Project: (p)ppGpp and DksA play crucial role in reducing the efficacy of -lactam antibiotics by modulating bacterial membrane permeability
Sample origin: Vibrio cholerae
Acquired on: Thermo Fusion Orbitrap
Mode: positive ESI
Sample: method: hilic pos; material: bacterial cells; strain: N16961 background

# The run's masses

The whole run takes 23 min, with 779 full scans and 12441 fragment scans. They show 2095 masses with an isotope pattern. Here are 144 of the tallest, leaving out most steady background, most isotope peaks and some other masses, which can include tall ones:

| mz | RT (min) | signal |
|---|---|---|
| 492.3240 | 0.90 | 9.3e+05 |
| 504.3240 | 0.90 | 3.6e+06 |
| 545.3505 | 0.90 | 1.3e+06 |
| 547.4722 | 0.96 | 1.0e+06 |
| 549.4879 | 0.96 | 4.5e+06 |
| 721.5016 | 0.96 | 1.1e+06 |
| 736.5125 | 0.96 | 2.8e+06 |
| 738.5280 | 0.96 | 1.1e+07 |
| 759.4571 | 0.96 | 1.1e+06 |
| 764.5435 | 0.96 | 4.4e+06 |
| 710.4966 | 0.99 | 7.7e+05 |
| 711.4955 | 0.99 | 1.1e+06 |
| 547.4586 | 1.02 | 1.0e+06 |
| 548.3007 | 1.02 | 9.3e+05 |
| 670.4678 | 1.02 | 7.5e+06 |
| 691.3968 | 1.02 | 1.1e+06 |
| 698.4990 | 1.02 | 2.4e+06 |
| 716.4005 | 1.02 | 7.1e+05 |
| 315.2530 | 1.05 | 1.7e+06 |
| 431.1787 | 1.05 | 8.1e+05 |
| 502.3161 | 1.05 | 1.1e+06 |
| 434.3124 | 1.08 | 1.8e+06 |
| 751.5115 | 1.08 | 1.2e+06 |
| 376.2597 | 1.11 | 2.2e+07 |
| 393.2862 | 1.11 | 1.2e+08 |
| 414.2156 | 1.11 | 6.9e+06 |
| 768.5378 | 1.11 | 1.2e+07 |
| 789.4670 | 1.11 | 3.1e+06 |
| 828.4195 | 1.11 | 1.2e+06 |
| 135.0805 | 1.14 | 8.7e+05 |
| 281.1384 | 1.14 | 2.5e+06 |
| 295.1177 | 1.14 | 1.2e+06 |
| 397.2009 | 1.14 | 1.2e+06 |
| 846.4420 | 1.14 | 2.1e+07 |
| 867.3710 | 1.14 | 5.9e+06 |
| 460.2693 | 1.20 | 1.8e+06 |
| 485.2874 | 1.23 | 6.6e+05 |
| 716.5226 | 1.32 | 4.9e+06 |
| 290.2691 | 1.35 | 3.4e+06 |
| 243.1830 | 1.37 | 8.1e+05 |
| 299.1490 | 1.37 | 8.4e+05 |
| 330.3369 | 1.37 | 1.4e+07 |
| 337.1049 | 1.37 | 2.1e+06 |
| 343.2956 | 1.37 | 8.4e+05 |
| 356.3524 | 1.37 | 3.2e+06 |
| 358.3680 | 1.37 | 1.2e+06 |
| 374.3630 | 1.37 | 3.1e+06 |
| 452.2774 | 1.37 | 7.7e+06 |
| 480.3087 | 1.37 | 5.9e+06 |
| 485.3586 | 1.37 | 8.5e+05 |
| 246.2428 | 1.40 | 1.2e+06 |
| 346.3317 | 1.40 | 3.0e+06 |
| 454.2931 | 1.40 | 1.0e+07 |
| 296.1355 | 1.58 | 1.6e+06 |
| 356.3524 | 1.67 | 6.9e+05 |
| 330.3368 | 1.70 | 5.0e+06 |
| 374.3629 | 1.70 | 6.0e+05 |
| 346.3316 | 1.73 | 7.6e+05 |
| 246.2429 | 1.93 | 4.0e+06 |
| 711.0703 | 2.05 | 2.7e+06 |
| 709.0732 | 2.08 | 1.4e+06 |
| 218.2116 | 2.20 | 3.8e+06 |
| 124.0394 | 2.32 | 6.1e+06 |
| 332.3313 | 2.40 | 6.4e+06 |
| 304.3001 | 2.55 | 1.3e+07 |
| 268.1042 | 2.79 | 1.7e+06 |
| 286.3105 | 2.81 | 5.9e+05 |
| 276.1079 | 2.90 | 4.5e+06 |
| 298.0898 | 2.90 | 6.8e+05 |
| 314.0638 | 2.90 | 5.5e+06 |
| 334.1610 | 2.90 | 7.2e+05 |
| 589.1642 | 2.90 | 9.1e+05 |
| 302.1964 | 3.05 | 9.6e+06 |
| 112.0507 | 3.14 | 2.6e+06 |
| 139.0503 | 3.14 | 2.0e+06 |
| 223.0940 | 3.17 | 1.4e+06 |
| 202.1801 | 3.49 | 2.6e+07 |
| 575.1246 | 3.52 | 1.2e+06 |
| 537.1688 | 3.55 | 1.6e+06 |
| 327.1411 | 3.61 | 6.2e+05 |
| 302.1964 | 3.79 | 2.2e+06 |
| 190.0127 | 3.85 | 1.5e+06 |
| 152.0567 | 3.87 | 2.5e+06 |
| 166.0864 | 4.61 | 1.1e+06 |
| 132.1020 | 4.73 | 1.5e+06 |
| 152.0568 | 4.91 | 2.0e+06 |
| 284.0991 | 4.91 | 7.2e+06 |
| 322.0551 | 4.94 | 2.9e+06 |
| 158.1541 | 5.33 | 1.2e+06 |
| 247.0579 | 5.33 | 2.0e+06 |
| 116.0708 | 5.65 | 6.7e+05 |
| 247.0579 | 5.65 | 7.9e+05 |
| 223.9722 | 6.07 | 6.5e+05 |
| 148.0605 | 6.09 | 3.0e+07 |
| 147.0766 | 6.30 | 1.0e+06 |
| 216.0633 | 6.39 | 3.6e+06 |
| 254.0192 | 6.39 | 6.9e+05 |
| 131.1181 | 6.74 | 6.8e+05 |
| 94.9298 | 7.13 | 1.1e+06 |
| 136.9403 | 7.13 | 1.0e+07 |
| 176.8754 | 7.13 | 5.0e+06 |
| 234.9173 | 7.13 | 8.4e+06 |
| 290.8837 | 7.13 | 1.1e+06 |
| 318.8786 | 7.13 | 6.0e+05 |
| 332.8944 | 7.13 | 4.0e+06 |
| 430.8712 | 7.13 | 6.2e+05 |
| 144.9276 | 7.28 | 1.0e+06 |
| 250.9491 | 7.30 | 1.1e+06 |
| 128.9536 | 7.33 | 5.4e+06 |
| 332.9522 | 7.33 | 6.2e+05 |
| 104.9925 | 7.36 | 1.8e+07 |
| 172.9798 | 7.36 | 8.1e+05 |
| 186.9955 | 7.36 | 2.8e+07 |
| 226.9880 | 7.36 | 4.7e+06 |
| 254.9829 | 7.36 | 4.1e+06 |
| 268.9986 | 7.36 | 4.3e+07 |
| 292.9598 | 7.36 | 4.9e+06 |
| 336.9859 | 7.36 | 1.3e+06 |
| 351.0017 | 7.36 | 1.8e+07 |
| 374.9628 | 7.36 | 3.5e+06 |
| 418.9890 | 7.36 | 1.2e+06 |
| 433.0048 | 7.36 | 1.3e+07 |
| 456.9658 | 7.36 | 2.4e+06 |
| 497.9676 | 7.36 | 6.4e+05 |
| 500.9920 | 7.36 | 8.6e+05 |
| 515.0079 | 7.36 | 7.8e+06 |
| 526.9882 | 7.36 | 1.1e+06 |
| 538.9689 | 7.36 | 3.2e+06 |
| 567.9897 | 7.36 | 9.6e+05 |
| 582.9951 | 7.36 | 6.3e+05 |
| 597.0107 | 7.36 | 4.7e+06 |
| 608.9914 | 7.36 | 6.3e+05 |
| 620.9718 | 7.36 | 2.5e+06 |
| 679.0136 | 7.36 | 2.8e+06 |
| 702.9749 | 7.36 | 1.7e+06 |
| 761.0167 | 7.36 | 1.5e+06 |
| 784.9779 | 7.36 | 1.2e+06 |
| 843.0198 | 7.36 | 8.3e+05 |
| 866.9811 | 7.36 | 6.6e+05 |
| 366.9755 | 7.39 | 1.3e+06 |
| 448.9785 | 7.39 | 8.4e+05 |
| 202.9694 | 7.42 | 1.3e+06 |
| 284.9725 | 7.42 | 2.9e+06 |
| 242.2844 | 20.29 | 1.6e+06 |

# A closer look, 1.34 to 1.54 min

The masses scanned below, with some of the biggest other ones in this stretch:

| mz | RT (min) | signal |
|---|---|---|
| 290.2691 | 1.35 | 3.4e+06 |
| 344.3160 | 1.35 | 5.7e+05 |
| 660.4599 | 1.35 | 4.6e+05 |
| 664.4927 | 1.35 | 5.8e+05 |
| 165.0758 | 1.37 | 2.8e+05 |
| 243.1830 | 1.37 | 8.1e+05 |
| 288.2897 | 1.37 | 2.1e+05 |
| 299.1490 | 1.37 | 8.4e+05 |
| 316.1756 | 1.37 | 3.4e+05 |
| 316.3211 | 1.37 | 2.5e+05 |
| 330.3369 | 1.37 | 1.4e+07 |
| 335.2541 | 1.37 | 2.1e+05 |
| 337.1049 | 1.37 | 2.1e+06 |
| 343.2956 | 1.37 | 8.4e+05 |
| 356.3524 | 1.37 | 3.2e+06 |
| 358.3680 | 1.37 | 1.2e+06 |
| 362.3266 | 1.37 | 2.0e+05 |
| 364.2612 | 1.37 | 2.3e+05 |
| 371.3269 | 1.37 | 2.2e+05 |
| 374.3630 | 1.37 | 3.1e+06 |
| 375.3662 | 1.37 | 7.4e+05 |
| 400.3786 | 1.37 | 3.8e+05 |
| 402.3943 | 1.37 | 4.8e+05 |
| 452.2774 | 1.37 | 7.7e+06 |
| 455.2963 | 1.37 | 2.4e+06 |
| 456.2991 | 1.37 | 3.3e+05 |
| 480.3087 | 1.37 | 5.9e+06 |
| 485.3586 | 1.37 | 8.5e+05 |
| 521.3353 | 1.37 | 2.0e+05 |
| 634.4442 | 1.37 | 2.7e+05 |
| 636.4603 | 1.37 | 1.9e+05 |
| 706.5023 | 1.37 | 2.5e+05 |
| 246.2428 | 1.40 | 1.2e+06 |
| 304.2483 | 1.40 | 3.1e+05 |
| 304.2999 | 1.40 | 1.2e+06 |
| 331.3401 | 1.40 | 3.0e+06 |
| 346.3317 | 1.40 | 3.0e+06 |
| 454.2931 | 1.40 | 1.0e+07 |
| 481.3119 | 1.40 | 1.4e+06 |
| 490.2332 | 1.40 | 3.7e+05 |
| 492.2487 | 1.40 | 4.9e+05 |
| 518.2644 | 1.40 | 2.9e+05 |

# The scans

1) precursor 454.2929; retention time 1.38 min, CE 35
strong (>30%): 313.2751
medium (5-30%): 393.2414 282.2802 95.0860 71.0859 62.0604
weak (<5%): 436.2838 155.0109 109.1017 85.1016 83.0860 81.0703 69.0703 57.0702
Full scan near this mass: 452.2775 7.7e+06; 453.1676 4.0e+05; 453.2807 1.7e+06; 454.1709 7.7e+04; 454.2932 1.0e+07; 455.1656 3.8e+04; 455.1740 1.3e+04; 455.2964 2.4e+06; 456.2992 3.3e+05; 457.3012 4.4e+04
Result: lysophosphatidylethanolamine; LPE 16:0; C21H44NO7P; [M+H]+. The spectrum gives chain length, not branching or attachment site.
Peak assignments: 62.0604 = C2H8NO+; 71.0859 = C5H11+; 85.1016 = C6H13+; 95.0860 = C7H11+; 155.0109 = C3H8O5P+; 282.2802 = C18H36NO+ loss of C3H9O6P; 313.2751 = C19H37O3+ loss of C2H8NO4P; 393.2414 = C19H38O6P+ loss of C2H7NO; 436.2838 = C21H43NO6P+ loss of H2O

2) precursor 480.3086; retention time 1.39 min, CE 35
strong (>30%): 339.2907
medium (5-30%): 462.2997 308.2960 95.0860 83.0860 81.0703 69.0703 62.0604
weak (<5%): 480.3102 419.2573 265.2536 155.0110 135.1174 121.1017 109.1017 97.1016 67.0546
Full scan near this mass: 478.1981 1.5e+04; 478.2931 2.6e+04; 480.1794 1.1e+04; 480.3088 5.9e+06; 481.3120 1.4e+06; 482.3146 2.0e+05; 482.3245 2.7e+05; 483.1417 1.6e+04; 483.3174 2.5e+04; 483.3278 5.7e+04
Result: [M+H]+ of LPE 18:1, C23H46NO7P (rule-based lipid annotation).
Peak assignments: 62.0604 = C2H8NO+; 67.0546 = C5H7+; 69.0703 = C5H9+; 81.0703 = C6H9+; 83.0860 = C6H11+; 95.0860 = C7H11+; 97.1016 = C7H13+; 155.0110 = C3H8O5P+; 308.2960 = C20H38NO+ loss of C3H9O6P; 339.2907 = C21H39O3+ loss of C2H8NO4P; 462.2997 = C23H45NO6P+ loss of H2O; 480.3102 = C23H47NO7P+ (precursor)

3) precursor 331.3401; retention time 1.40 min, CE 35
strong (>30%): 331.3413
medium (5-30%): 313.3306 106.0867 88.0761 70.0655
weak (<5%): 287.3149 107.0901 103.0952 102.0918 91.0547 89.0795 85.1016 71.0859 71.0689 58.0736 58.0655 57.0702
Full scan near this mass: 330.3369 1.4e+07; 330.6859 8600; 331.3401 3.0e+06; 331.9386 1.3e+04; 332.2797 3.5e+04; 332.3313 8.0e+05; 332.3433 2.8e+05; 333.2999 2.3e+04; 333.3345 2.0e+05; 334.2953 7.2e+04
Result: Ion formula C20H44NO2+; adduct and structure open. The selected precursor is its M+1 isotope peak. Confidence 0.97.

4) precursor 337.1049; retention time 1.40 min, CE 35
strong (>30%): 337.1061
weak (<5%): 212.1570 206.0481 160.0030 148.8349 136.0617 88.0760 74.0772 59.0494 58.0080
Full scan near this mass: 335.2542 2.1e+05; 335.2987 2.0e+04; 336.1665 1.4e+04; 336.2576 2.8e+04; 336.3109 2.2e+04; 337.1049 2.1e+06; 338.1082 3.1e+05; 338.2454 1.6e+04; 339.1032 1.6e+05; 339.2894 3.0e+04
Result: Ion formula C15H22KO6+; adduct and structure open. Another ion of the same compound would help confirm this.

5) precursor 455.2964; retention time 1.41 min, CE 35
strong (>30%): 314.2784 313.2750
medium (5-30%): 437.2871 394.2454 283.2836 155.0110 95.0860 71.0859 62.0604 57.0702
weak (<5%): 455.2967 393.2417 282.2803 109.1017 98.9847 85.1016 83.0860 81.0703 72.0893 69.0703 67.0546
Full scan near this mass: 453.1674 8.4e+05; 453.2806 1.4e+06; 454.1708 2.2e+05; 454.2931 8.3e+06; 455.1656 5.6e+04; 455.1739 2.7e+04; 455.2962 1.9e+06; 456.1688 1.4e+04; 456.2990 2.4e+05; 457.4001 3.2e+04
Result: Ion formula C21H45NO7P+; adduct and structure open. The selected precursor is its M+1 isotope peak.

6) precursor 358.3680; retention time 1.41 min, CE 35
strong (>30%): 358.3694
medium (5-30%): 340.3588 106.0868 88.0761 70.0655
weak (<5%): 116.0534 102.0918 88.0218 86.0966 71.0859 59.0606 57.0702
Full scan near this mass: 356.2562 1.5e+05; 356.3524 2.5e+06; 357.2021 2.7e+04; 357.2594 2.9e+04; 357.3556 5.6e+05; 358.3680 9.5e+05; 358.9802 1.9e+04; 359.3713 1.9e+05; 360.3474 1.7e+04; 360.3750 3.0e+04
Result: Ion formula C22H48NO2+; adduct and structure open. Confidence 1.00.
Peak assignments: 57.0702 = C4H9+; 71.0859 = C5H11+; 340.3588 = C22H46NO+ loss of H2O; 358.3694 = C22H48NO2+ (precursor)

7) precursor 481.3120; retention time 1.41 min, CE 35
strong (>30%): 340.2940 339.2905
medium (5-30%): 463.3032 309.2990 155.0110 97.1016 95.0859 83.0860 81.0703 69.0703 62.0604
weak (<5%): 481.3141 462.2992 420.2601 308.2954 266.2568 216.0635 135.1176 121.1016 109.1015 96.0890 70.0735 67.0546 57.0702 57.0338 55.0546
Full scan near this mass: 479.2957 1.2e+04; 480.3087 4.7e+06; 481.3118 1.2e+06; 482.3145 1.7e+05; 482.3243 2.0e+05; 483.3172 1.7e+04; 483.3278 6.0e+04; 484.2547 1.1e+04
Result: Ion formula C23H47NO7P+; adduct and structure open. The selected precursor is its M+1 isotope peak.

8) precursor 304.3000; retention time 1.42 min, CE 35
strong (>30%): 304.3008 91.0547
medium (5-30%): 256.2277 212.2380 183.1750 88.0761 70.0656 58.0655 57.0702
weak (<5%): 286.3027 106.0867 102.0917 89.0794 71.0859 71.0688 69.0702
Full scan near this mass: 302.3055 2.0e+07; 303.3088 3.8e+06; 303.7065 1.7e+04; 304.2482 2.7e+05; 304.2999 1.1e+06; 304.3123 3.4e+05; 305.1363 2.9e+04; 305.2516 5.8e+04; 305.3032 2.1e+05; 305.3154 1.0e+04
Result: Benzododecinium, CCCCCCCCCCCC[N+](C)(C)Cc1ccccc1 or a close isomer (C21H38N, [M]+). Confidence 0.93. Likely class: Benzene and substituted derivatives.
Peak assignments: 57.0702 = C4H9+; 58.0655 = C3H8N+; 70.0656 = C4H8N+; 91.0547 = C7H7+; 212.2380 = C14H30N+ loss of C7H8; 304.3008 = C21H38N+ (precursor)

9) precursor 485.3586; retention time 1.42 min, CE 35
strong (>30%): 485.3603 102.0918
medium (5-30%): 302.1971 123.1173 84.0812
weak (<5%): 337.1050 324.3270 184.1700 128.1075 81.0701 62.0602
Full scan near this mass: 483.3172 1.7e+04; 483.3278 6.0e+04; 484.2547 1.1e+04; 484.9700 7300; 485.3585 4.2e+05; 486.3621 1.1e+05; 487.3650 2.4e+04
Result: Ion formula C26H49N2O6+; adduct and structure open. Confidence 0.99.
Peak assignments: 81.0701 = C6H9+; 84.0812 = C5H10N+; 102.0918 = C5H12NO+; 123.1173 = C9H15+; 128.1075 = C7H14NO+; 184.1700 = C11H22NO+; 302.1971 = C15H28NO5+ loss of C11H21NO; 324.3270 = C21H42NO+ loss of C5H7NO5; 485.3603 = C26H49N2O6+ (precursor)

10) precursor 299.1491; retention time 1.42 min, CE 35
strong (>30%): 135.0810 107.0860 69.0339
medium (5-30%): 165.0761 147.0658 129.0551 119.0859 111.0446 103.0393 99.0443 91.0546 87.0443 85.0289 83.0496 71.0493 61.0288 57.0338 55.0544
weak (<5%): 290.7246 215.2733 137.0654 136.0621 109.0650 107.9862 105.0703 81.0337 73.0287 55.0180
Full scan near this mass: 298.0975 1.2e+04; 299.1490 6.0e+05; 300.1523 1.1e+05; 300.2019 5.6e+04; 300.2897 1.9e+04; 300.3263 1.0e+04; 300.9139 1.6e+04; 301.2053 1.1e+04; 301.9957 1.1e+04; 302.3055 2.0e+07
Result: Comes out with scan 4, and the two masses fit one molecule, C15H22O6, as [M+K]+ there and [M+H]+ here. The ion is then C15H23O6+.
Structure candidates for C15H22O6 [M+H]+, most likely first: Cc1ccc(C2OCC(O)C(C(O)C(O)CO)O2)cc1C 0.14; Cc1ccc(C2OC(CO)C(O)C(C(O)CO)O2)cc1C 0.11; Cc1ccc(C2OCC(O)C(C(O)C(O)CO)O2)c(C)c1 0.05; not listed 0.70
Peak assignments: 55.0544 = C4H7+; 57.0338 = C3H5O+; 61.0288 = C2H5O2+; 69.0339 = C4H5O+; 71.0493 = C4H7O+; 83.0496 = C5H7O+; 85.0289 = C4H5O2+; 87.0443 = C4H7O2+; 91.0546 = C7H7+; 99.0443 = C5H7O2+; 103.0393 = C4H7O3+ loss of C11H16O3; 105.0703 = C8H9+ loss of C7H14O6; 107.0860 = C8H11+ loss of C7H12O6; 109.0650 = C7H9O+ loss of C8H14O5; 111.0446 = C6H7O2+ loss of C9H16O4; 119.0859 = C9H11+ loss of C6H12O6; 129.0551 = C6H9O3+ loss of C9H14O3; 135.0810 = C9H11O+ loss of C6H12O5; 147.0658 = C6H11O4+ loss of C9H12O2; 165.0761 = C6H13O5+ loss of C9H10O

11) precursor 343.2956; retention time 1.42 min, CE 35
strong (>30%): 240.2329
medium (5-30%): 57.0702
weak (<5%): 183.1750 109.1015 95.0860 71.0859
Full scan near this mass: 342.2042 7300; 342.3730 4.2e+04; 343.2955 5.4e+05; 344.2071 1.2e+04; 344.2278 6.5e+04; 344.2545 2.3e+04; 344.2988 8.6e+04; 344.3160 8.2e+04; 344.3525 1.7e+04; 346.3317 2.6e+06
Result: Putatively Lauramidopropyl betaine (C19H39N2O3, [M]+): CCCCCCCCCCCC(=O)NCCC[N+](C)(C)CC(=O)O Chain isomers are possible.
Peak assignments: 57.0702 = C4H9+; 71.0859 = C5H11+; 95.0860 = C7H11+; 109.1015 = C8H13+; 240.2329 = C15H30NO+ loss of C4H9NO2

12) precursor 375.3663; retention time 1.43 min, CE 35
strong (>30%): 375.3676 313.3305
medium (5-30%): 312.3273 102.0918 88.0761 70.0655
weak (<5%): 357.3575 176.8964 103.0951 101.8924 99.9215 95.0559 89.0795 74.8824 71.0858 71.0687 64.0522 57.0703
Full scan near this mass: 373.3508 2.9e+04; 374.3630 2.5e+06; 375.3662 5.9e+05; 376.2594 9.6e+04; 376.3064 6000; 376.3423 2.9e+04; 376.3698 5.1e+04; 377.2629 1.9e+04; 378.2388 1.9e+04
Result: Tentative composition C22H48NO3+. The selected precursor is its M+1 isotope peak. Confidence 0.78.

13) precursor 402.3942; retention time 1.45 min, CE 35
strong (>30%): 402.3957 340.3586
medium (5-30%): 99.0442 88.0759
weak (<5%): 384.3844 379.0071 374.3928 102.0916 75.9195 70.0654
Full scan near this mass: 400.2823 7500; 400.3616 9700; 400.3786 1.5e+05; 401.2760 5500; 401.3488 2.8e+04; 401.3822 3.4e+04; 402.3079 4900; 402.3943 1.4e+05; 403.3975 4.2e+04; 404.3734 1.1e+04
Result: C24H52NO3+; most likely C24H51NO3 as [M+H]+. No structure assigned. Confidence 0.71. Likely class: Organonitrogen compounds.
Structure candidates for C24H51NO3 [M+H]+, most likely first: 2-[2-(2-hydroxyethoxy)ethyl-octadecylamino]ethanol, CCCCCCCCCCCCCCCCCCN(CCO)CCOCCO 0.48; not listed 0.52
Peak assignments: 70.0654 = C4H8N+; 88.0759 = C4H10NO+; 99.0442 = C5H7O2+; 102.0916 = C5H12NO+; 340.3586 = C22H46NO+ loss of C2H6O2; 384.3844 = C24H50NO2+ loss of H2O; 402.3957 = C24H52NO3+ (precursor)

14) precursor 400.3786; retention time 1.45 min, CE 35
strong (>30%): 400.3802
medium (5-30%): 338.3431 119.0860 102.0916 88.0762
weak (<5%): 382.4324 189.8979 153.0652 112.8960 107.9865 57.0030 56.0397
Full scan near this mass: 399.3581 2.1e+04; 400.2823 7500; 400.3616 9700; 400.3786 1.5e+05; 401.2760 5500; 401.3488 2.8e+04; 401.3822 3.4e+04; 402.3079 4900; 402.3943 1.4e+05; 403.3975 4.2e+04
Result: Ion formula C24H50NO3+; adduct and structure open. Confidence 0.93.
Structure candidates for C24H49NO3 [M+H]+, most likely first: CCCCCCCCC=CCCCCCCCCN(CCO)CCOCCO 0.16; N,N-bis(2-hydroxyethyl)-3,7,11,15-tetramethylhexadecanamide, CC(C)CCCC(C)CCCC(C)CCCC(C)CC(=O)N(CCO)CCO 0.04; N,N-bis(1-hydroxyethyl)-3,7,11,15-tetramethylhexadecanamide, CC(C)CCCC(C)CCCC(C)CCCC(C)CC(=O)N(C(C)O)C(C)O 0.03; not listed 0.77
Peak assignments: 88.0762 = C4H10NO+; 102.0916 = C5H12NO+; 119.0860 = C9H11+; 338.3431 = C22H44NO+ loss of C2H6O2; 400.3802 = C24H50NO3+ (precursor)

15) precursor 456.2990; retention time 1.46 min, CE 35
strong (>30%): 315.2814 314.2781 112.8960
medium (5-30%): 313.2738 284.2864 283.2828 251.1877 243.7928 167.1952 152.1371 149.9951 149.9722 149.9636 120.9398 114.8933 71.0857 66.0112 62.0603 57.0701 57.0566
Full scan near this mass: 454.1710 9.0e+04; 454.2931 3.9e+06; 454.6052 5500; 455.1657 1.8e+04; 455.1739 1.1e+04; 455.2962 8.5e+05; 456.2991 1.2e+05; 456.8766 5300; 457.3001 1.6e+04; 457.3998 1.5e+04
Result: Tentative composition C21H45NO7P+. The selected precursor is its M+2 isotope peak.

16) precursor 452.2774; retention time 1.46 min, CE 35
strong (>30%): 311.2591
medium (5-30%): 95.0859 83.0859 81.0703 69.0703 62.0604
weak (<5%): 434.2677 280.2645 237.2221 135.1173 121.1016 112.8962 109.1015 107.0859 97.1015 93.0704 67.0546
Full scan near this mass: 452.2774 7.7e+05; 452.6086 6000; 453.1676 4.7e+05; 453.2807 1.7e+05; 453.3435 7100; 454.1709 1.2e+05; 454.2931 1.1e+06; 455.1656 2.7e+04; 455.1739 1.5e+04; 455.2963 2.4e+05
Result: LPE 16:1, C21H42NO7P, [M+H]+; lysophosphatidylethanolamine by its class-specific fragments.
Peak assignments: 62.0604 = C2H8NO+; 69.0703 = C5H9+; 81.0703 = C6H9+; 83.0859 = C6H11+; 95.0859 = C7H11+; 97.1015 = C7H13+; 280.2645 = C18H34NO+ loss of C3H9O6P; 311.2591 = C19H35O3+ loss of C2H8NO4P

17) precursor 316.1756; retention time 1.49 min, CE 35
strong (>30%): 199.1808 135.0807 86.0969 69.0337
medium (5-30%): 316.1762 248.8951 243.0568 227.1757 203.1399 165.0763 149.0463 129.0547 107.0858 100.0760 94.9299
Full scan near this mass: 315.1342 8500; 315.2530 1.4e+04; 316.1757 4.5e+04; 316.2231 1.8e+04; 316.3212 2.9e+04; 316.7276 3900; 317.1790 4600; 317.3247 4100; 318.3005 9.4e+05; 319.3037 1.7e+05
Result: Comes out with scan 10, and the two masses fit one molecule, C15H22O6, as [M+H]+ there and [M+NH4]+ here. The ion is then C15H26NO6+.
Peak assignments: 69.0337 = C4H5O+; 107.0858 = C8H11+; 129.0547 = C6H9O3+ loss of C9H17NO3; 135.0807 = C9H11O+ loss of C6H15NO5; 165.0763 = C6H13O5+ loss of C9H13NO; 316.1762 = C15H26NO6+ (precursor)

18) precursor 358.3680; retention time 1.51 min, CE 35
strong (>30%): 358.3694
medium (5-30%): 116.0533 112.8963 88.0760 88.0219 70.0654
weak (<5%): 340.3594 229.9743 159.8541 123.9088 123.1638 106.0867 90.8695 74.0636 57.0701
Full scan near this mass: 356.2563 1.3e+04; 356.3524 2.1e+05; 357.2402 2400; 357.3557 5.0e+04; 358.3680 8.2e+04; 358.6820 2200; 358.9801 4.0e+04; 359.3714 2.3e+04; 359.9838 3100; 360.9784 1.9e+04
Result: Ion formula C22H48NO2+; adduct and structure open.

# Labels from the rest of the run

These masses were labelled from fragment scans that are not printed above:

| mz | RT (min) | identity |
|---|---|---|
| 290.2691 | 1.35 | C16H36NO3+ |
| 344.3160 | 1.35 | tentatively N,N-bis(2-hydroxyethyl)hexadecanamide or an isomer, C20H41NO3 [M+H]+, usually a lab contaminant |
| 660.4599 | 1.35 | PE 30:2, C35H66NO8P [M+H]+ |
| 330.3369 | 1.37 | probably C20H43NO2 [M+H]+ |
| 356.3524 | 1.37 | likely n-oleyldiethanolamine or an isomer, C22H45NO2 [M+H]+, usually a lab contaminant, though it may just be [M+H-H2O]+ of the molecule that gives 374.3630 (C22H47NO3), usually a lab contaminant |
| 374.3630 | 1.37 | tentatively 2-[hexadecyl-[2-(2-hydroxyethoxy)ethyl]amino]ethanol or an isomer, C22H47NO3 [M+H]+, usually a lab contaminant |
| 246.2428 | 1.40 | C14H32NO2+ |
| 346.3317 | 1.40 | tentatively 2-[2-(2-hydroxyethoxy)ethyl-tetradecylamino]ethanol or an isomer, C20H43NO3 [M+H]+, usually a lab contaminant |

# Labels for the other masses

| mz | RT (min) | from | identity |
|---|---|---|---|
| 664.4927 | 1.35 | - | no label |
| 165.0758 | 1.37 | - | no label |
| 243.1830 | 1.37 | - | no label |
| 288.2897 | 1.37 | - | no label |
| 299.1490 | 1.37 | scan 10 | probably C15H22O6 [M+H]+ |
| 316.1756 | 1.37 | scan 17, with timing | probably [M+NH4]+ of the molecule that gives 299.1490 (C15H22O6) |
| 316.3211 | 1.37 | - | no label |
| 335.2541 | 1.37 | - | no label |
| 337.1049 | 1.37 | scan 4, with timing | probably [M+K]+ of the molecule that gives 299.1490 (C15H22O6) |
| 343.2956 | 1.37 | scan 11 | putatively Lauramidopropyl betaine or an isomer, C19H39N2O3 [M]+, usually a lab contaminant |
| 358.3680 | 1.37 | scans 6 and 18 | C22H48NO2+ |
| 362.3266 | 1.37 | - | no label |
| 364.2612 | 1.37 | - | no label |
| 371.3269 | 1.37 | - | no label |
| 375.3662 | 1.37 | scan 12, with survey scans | probably an isotope peak of 374.3630 |
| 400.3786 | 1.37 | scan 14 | C24H50NO3+ |
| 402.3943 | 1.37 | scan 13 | probably C24H51NO3 [M+H]+ |
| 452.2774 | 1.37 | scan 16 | LPE 16:1, C21H42NO7P [M+H]+ |
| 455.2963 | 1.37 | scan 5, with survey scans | probably an isotope peak of 454.2931 |
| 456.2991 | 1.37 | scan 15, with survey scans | probably an isotope peak of 454.2931 |
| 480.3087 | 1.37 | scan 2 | LPE 18:1, C23H46NO7P [M+H]+ |
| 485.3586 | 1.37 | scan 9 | C26H49N2O6+ |
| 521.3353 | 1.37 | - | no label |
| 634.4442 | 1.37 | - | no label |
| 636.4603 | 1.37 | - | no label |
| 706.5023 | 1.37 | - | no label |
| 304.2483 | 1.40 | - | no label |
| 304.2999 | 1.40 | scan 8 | Benzododecinium or an isomer, C21H38N [M]+, usually a lab contaminant |
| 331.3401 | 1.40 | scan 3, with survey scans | probably an isotope peak of 330.3369 |
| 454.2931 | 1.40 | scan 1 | LPE 16:0, C21H44NO7P [M+H]+ |
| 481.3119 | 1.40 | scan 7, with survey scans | probably an isotope peak of 480.3087 |
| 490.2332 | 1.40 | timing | probably [M+K]+ of the molecule that gives 452.2774 (LPE 16:1) |
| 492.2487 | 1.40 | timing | probably [M+K]+ of the molecule that gives 454.2931 (LPE 16:0) |
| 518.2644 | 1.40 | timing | probably [M+K]+ of the molecule that gives 480.3087 (LPE 18:1) |

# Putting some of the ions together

- At 1.37 min, 2 masses probably come from one molecule, LPE 16:1 (C21H42NO7P): 452.2774 [M+H]+ and 490.2332 [M+K]+.
- At 1.37 min, 2 masses probably come from one molecule, LPE 18:1 (C23H46NO7P): 480.3087 [M+H]+ and 518.2644 [M+K]+.
- At 1.37 min, 3 masses probably come from one molecule, C15H22O6: 299.1490 [M+H]+, 316.1756 [M+NH4]+ and 337.1049 [M+K]+.
- At 1.40 min, 2 masses probably come from one molecule, LPE 16:0 (C21H44NO7P): 454.2931 [M+H]+ and 492.2487 [M+K]+.